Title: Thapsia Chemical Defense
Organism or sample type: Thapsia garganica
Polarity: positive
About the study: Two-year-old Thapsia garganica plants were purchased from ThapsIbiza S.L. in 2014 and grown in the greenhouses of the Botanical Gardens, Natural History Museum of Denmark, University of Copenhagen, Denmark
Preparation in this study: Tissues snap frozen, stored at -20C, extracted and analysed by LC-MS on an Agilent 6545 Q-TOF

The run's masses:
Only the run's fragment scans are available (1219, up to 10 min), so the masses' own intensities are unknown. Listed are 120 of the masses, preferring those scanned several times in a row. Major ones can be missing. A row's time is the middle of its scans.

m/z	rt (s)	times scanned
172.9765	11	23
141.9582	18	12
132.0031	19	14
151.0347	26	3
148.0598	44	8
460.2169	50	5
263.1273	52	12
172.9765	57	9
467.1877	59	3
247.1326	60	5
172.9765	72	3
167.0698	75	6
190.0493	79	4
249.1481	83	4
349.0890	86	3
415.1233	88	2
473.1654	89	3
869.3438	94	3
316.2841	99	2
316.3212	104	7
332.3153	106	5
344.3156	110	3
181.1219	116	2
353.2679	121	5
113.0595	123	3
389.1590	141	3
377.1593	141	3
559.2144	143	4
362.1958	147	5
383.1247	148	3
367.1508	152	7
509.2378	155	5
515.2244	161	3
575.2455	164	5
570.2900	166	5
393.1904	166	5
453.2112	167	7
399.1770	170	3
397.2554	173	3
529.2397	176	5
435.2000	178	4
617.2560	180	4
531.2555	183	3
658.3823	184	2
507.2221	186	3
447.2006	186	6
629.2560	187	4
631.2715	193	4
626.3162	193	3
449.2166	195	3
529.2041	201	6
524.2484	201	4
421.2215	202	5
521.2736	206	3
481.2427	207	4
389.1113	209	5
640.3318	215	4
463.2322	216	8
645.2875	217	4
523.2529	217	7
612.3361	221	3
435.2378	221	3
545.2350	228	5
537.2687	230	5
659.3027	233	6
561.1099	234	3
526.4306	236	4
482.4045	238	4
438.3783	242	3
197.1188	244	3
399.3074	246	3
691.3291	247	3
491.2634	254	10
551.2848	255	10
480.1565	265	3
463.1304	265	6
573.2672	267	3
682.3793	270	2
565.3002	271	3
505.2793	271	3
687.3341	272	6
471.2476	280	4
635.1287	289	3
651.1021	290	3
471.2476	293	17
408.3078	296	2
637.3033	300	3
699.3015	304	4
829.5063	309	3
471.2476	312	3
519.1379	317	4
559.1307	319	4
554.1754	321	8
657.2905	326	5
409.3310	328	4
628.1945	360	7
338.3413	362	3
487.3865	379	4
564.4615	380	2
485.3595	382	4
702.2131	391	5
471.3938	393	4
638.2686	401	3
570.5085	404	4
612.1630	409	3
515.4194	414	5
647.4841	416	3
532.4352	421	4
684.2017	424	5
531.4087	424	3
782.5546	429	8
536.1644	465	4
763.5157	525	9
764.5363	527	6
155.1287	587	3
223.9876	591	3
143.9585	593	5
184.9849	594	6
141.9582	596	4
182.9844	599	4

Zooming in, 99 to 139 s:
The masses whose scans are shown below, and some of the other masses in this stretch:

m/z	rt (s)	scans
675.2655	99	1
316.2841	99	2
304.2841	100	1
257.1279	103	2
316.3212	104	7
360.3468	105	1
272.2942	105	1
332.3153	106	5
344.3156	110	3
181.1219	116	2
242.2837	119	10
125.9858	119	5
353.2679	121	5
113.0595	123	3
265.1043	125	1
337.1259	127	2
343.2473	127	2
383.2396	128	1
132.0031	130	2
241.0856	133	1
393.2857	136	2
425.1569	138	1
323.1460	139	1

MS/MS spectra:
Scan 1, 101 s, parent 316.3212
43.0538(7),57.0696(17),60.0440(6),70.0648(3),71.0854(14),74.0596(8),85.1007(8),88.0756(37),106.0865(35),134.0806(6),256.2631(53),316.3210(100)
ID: Likely formula C19H41NO2 ([M+H]+, ion C19H42NO2+). Likely class: Organonitrogen compounds.
Peak formulas, by exact mass:
316.3210 = precursor
256.2631 = C16H34NO+ loss of C3H8O
106.0865 = C4H12NO2+
88.0756 = C4H10NO+
85.1007 = C6H13+
74.0596 = C3H8NO+
71.0854 = C5H11+
70.0648 = C4H8N+
60.0440 = C2H6NO+
57.0696 = C4H9+
43.0538 = C3H7+

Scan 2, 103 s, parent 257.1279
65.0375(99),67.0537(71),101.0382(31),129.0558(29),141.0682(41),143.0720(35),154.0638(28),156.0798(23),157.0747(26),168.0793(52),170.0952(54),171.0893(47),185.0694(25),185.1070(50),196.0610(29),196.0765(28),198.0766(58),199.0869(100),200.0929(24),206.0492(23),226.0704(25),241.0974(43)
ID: Best ion formula, uncertain: C15H17N2O2+.
Peak formulas, by exact mass:
241.0974 = C14H13N2O2+ loss of CH4
199.0869 = C12H11N2O+ loss of C3H6O
196.0765 = C13H10NO+ loss of C2H7NO
185.1070 = C12H13N2+ loss of C3H4O2
185.0694 = C11H9N2O+ loss of C4H8O
170.0952 = C12H12N+ loss of C3H5NO2
168.0793 = C12H10N+ loss of C3H7NO2
157.0747 = C10H9N2+
156.0798 = C11H10N+
154.0638 = C11H8N+
143.0720 = C10H9N+•
129.0558 = C9H7N+•
101.0382 = C8H5+
67.0537 = C5H7+
65.0375 = C5H5+

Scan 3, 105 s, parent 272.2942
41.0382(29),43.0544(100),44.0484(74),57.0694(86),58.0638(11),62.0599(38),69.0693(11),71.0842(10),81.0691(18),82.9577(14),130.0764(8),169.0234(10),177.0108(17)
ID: Likely formula C17H37NO ([M+H]+, ion C17H38NO+).
Structure candidates for C17H37NO [M+H]+, most likely first:
CCCCCCCCCCCCCC(C)NCCO (in silico): 0.10
something else: 0.90
Peak formulas, by exact mass:
81.0691 = C6H9+
71.0842 = C5H11+
69.0693 = C5H9+
62.0599 = C2H8NO+
58.0638 = C3H8N+
57.0694 = C4H9+
44.0484 = C2H6N+
43.0544 = C3H7+
41.0382 = C3H5+

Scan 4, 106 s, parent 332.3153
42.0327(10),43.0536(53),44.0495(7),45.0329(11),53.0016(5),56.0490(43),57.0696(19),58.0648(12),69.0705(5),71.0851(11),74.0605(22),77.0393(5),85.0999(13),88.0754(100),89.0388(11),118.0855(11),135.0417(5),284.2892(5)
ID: Likely formula C19H41NO3 ([M+H]+, ion C19H42NO3+). Likely class: Organonitrogen compounds.
Structure candidates for C19H41NO3 [M+H]+, most likely first:
CCCCCCCCCCCCCCC[N+]([O-])(CCO)CCO (in silico): 0.16
something else: 0.84
Peak formulas, by exact mass:
118.0855 = C5H12NO2+
88.0754 = C4H10NO+
85.0999 = C6H13+
77.0393 = C6H5+
74.0605 = C3H8NO+
71.0851 = C5H11+
69.0705 = C5H9+
58.0648 = C3H8N+
57.0696 = C4H9+
56.0490 = C3H6N+
53.0016 = C3HO+
45.0329 = C2H5O+
44.0495 = C2H6N+
43.0536 = C3H7+
42.0327 = C2H4N+

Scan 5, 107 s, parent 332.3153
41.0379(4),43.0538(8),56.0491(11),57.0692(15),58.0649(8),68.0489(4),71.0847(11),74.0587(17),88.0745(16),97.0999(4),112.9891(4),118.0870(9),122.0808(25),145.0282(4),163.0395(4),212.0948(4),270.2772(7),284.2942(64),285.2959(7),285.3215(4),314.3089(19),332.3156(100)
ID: Best ion formula, uncertain: C19H42NO3+.
Peak formulas, by exact mass:
332.3156 = precursor
284.2942 = C18H38NO+ loss of CH4O2
270.2772 = C17H36NO+ loss of C2H6O2
122.0808 = C4H12NO3+
118.0870 = C5H12NO2+
97.0999 = C7H13+
88.0745 = C4H10NO+
74.0587 = C3H8NO+
71.0847 = C5H11+
68.0489 = C4H6N+
58.0649 = C3H8N+
57.0692 = C4H9+
56.0491 = C3H6N+
43.0538 = C3H7+
41.0379 = C3H5+

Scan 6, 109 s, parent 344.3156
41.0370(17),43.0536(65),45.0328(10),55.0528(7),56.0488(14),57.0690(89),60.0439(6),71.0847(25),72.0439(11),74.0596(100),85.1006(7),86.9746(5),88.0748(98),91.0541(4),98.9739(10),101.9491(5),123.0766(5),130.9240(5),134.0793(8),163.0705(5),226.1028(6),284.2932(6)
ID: Likely formula C20H41NO3 ([M+H]+, ion C20H42NO3+).
Peak formulas, by exact mass:
284.2932 = C18H38NO+ loss of C2H4O2
91.0541 = C7H7+
88.0748 = C4H10NO+
85.1006 = C6H13+
74.0596 = C3H8NO+
72.0439 = C3H6NO+
71.0847 = C5H11+
60.0439 = C2H6NO+
57.0690 = C4H9+
56.0488 = C3H6N+
45.0328 = C2H5O+
43.0536 = C3H7+

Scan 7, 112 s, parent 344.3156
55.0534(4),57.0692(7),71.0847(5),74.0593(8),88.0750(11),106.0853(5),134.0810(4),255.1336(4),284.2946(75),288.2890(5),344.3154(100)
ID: Likely formula C20H41NO3 ([M+H]+, ion C20H42NO3+).
Peak formulas, by exact mass:
344.3154 = precursor
288.2890 = C17H38NO2+ loss of C3H4O
284.2946 = C18H38NO+ loss of C2H4O2
134.0810 = C5H12NO3+
106.0853 = C4H12NO2+
88.0750 = C4H10NO+
74.0593 = C3H8NO+
71.0847 = C5H11+
57.0692 = C4H9+
55.0534 = C4H7+

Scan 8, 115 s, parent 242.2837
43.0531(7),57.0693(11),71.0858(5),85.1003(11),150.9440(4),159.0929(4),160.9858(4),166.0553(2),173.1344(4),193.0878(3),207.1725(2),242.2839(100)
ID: The ion is C16H36N+. Likely class: Organonitrogen compounds. This scan alone may not settle the call.
Peak formulas, by exact mass:
242.2839 = precursor
85.1003 = C6H13+
71.0858 = C5H11+
57.0693 = C4H9+
43.0531 = C3H7+

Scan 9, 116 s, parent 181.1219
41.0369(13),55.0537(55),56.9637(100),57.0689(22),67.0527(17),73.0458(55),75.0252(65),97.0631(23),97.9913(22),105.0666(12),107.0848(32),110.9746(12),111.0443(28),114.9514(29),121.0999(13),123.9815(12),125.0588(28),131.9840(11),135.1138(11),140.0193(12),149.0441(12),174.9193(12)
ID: Likely formula C11H16O2 ([M+H]+, ion C11H17O2+). Some main peaks are unassigned, so the spectrum may be mixed.

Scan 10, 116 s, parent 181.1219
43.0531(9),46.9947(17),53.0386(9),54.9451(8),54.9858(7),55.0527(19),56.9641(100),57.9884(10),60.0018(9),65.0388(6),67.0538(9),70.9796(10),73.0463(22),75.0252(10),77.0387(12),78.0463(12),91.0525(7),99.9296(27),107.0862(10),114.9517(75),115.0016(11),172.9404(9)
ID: The ion is C11H17O2+. This scan alone may not settle the call. Some main peaks are unassigned, so the spectrum may be mixed.

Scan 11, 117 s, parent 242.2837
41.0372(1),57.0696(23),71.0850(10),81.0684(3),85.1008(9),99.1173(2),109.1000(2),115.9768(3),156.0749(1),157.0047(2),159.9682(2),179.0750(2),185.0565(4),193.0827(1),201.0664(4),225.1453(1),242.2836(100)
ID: The ion is C16H36N+. Likely class: Organonitrogen compounds. This scan alone may not settle the call.
Peak formulas, by exact mass:
242.2836 = precursor
99.1173 = C7H15+
85.1008 = C6H13+
71.0850 = C5H11+
57.0696 = C4H9+

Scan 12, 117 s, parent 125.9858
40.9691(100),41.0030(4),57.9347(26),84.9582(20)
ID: Likely inorganic or metal-containing ion. This scan alone may not settle the call.

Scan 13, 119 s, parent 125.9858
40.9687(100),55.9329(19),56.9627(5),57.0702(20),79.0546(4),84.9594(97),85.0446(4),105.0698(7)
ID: Likely inorganic or metal-containing ion.

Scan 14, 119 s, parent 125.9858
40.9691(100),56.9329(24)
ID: Likely inorganic or metal-containing ion.

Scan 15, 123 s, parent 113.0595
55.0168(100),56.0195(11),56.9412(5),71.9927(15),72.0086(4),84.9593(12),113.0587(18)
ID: The ion is C6H9O2+. This scan alone may not settle the call.
Peak formulas, by exact mass:
113.0587 = precursor
55.0168 = C3H3O+ loss of C3H6O

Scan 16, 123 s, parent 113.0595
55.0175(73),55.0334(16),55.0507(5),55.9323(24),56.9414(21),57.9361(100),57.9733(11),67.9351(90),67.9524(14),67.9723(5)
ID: Best ion formula, uncertain: C6H9O2+. Some main peaks are unassigned, so the spectrum may be mixed.

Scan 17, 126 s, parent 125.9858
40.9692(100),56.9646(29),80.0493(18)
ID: Likely inorganic or metal-containing ion. This scan alone may not settle the call.

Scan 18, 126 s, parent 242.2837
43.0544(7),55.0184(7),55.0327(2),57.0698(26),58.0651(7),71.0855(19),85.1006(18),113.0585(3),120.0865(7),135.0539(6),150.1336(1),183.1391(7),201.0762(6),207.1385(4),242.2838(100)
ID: The ion is C16H36N+. Likely class: Organonitrogen compounds.
Peak formulas, by exact mass:
242.2838 = precursor
85.1006 = C6H13+
71.0855 = C5H11+
58.0651 = C3H8N+
57.0698 = C4H9+
43.0544 = C3H7+

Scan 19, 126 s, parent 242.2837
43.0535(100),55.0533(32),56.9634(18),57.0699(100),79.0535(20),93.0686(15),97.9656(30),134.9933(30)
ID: The ion is C16H36N+. Likely class: Organonitrogen compounds.
Peak formulas, by exact mass:
57.0699 = C4H9+
55.0533 = C4H7+
43.0535 = C3H7+

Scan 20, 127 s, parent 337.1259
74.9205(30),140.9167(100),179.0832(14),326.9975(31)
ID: The ion is C15H22NaO7+. This scan alone may not settle the call. Some main peaks are unassigned, so the spectrum may be mixed.

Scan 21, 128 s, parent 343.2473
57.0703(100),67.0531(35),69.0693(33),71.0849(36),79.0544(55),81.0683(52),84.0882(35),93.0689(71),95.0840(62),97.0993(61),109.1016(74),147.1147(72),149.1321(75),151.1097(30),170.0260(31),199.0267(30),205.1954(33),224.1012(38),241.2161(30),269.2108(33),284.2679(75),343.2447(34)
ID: Best ion formula, uncertain: C19H35O5+.
Peak formulas, by exact mass:
343.2447 = precursor
269.2108 = C16H29O3+ loss of C3H6O2
241.2161 = C15H29O2+
205.1954 = C15H25+
149.1321 = C11H17+
109.1016 = C8H13+
95.0840 = C7H11+
93.0689 = C7H9+
79.0544 = C6H7+
71.0849 = C5H11+
69.0693 = C5H9+
67.0531 = C5H7+
57.0703 = C4H9+

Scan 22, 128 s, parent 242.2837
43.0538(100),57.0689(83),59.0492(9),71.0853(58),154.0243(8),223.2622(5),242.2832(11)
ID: The ion is C16H36N+. Likely class: Organonitrogen compounds.
Peak formulas, by exact mass:
242.2832 = precursor
71.0853 = C5H11+
57.0689 = C4H9+
43.0538 = C3H7+

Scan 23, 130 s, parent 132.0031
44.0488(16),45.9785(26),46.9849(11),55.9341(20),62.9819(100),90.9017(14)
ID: Likely inorganic or metal-containing ion.

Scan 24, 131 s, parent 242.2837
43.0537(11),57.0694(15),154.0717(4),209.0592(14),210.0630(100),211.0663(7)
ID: The ion is C16H36N+. Some main peaks are unassigned, so the spectrum may be mixed.

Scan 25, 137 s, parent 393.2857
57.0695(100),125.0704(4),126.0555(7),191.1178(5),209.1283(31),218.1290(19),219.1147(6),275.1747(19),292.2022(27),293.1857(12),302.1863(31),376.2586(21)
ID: [M+NH4]+ of C21H33N3O3, probably CC(C)(C)C(=O)Nc1cc(NC(=O)C(C)(C)C)cc(NC(=O)C(C)(C)C)c1.
Structure candidates for C21H33N3O3 [M+NH4]+, most likely first:
CC(C)(C)C(=O)Nc1cc(NC(=O)C(C)(C)C)cc(NC(=O)C(C)(C)C)c1: 0.71
CC(C)(C)C(=O)Nc1cccc(NC(=O)C(C)(C)C)c1NC(=O)C(C)(C)C: 0.04
something else: 0.25
Peak formulas, by exact mass:
376.2586 = C21H34N3O3+ loss of NH3
302.1863 = C19H26O3+•
293.1857 = C16H25N2O3+
292.2022 = C16H26N3O2+ (piece *Nc1cc(NC(=O)C(C)(C)C)cc(NC(=O)C(C)(C)C)c1)
275.1747 = C16H23N2O2+ (piece *c1cc(NC(=O)C(C)(C)C)cc(NC(=O)C(C)(C)C)c1)
218.1290 = C12H16N3O+
209.1283 = C11H17N2O2+
191.1178 = C11H15N2O+
126.0555 = C6H8NO2+
125.0704 = C6H9N2O+
57.0695 = C4H9+ (piece *C(C)(C)C)

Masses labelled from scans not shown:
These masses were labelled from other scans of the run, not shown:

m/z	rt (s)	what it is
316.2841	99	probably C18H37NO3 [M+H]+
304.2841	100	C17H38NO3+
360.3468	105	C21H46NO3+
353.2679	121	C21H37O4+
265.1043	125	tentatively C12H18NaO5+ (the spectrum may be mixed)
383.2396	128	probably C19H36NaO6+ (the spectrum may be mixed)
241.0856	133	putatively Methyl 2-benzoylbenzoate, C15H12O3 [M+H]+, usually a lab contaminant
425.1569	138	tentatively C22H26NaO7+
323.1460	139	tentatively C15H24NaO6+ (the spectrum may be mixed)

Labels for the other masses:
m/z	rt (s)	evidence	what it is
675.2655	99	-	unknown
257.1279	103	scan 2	tentatively C15H17N2O2+
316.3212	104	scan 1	probably C19H41NO2 [M+H]+
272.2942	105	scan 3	probably C17H37NO [M+H]+
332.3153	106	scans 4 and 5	probably C19H41NO3 [M+H]+
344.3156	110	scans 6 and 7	probably C20H41NO3 [M+H]+
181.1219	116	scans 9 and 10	probably C11H16O2 [M+H]+ (the spectrum may be mixed)
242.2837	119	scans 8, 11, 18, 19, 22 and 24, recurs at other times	probably C16H36N+ (perhaps background, or a peak's tail)
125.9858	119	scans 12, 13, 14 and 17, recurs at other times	probably an inorganic or metal-containing ion (perhaps background, or a peak's tail)
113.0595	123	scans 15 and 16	probably C6H9O2+
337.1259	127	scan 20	probably C15H22NaO7+ (the spectrum may be mixed)
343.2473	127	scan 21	tentatively C19H35O5+
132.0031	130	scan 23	probably an inorganic or metal-containing ion
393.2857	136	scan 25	likely CC(C)(C)C(=O)Nc1cc(NC(=O)C(C)(C)C)cc(NC(=O)C(C)(C)C)c1, C21H33N3O3 [M+NH4]+, usually a lab contaminant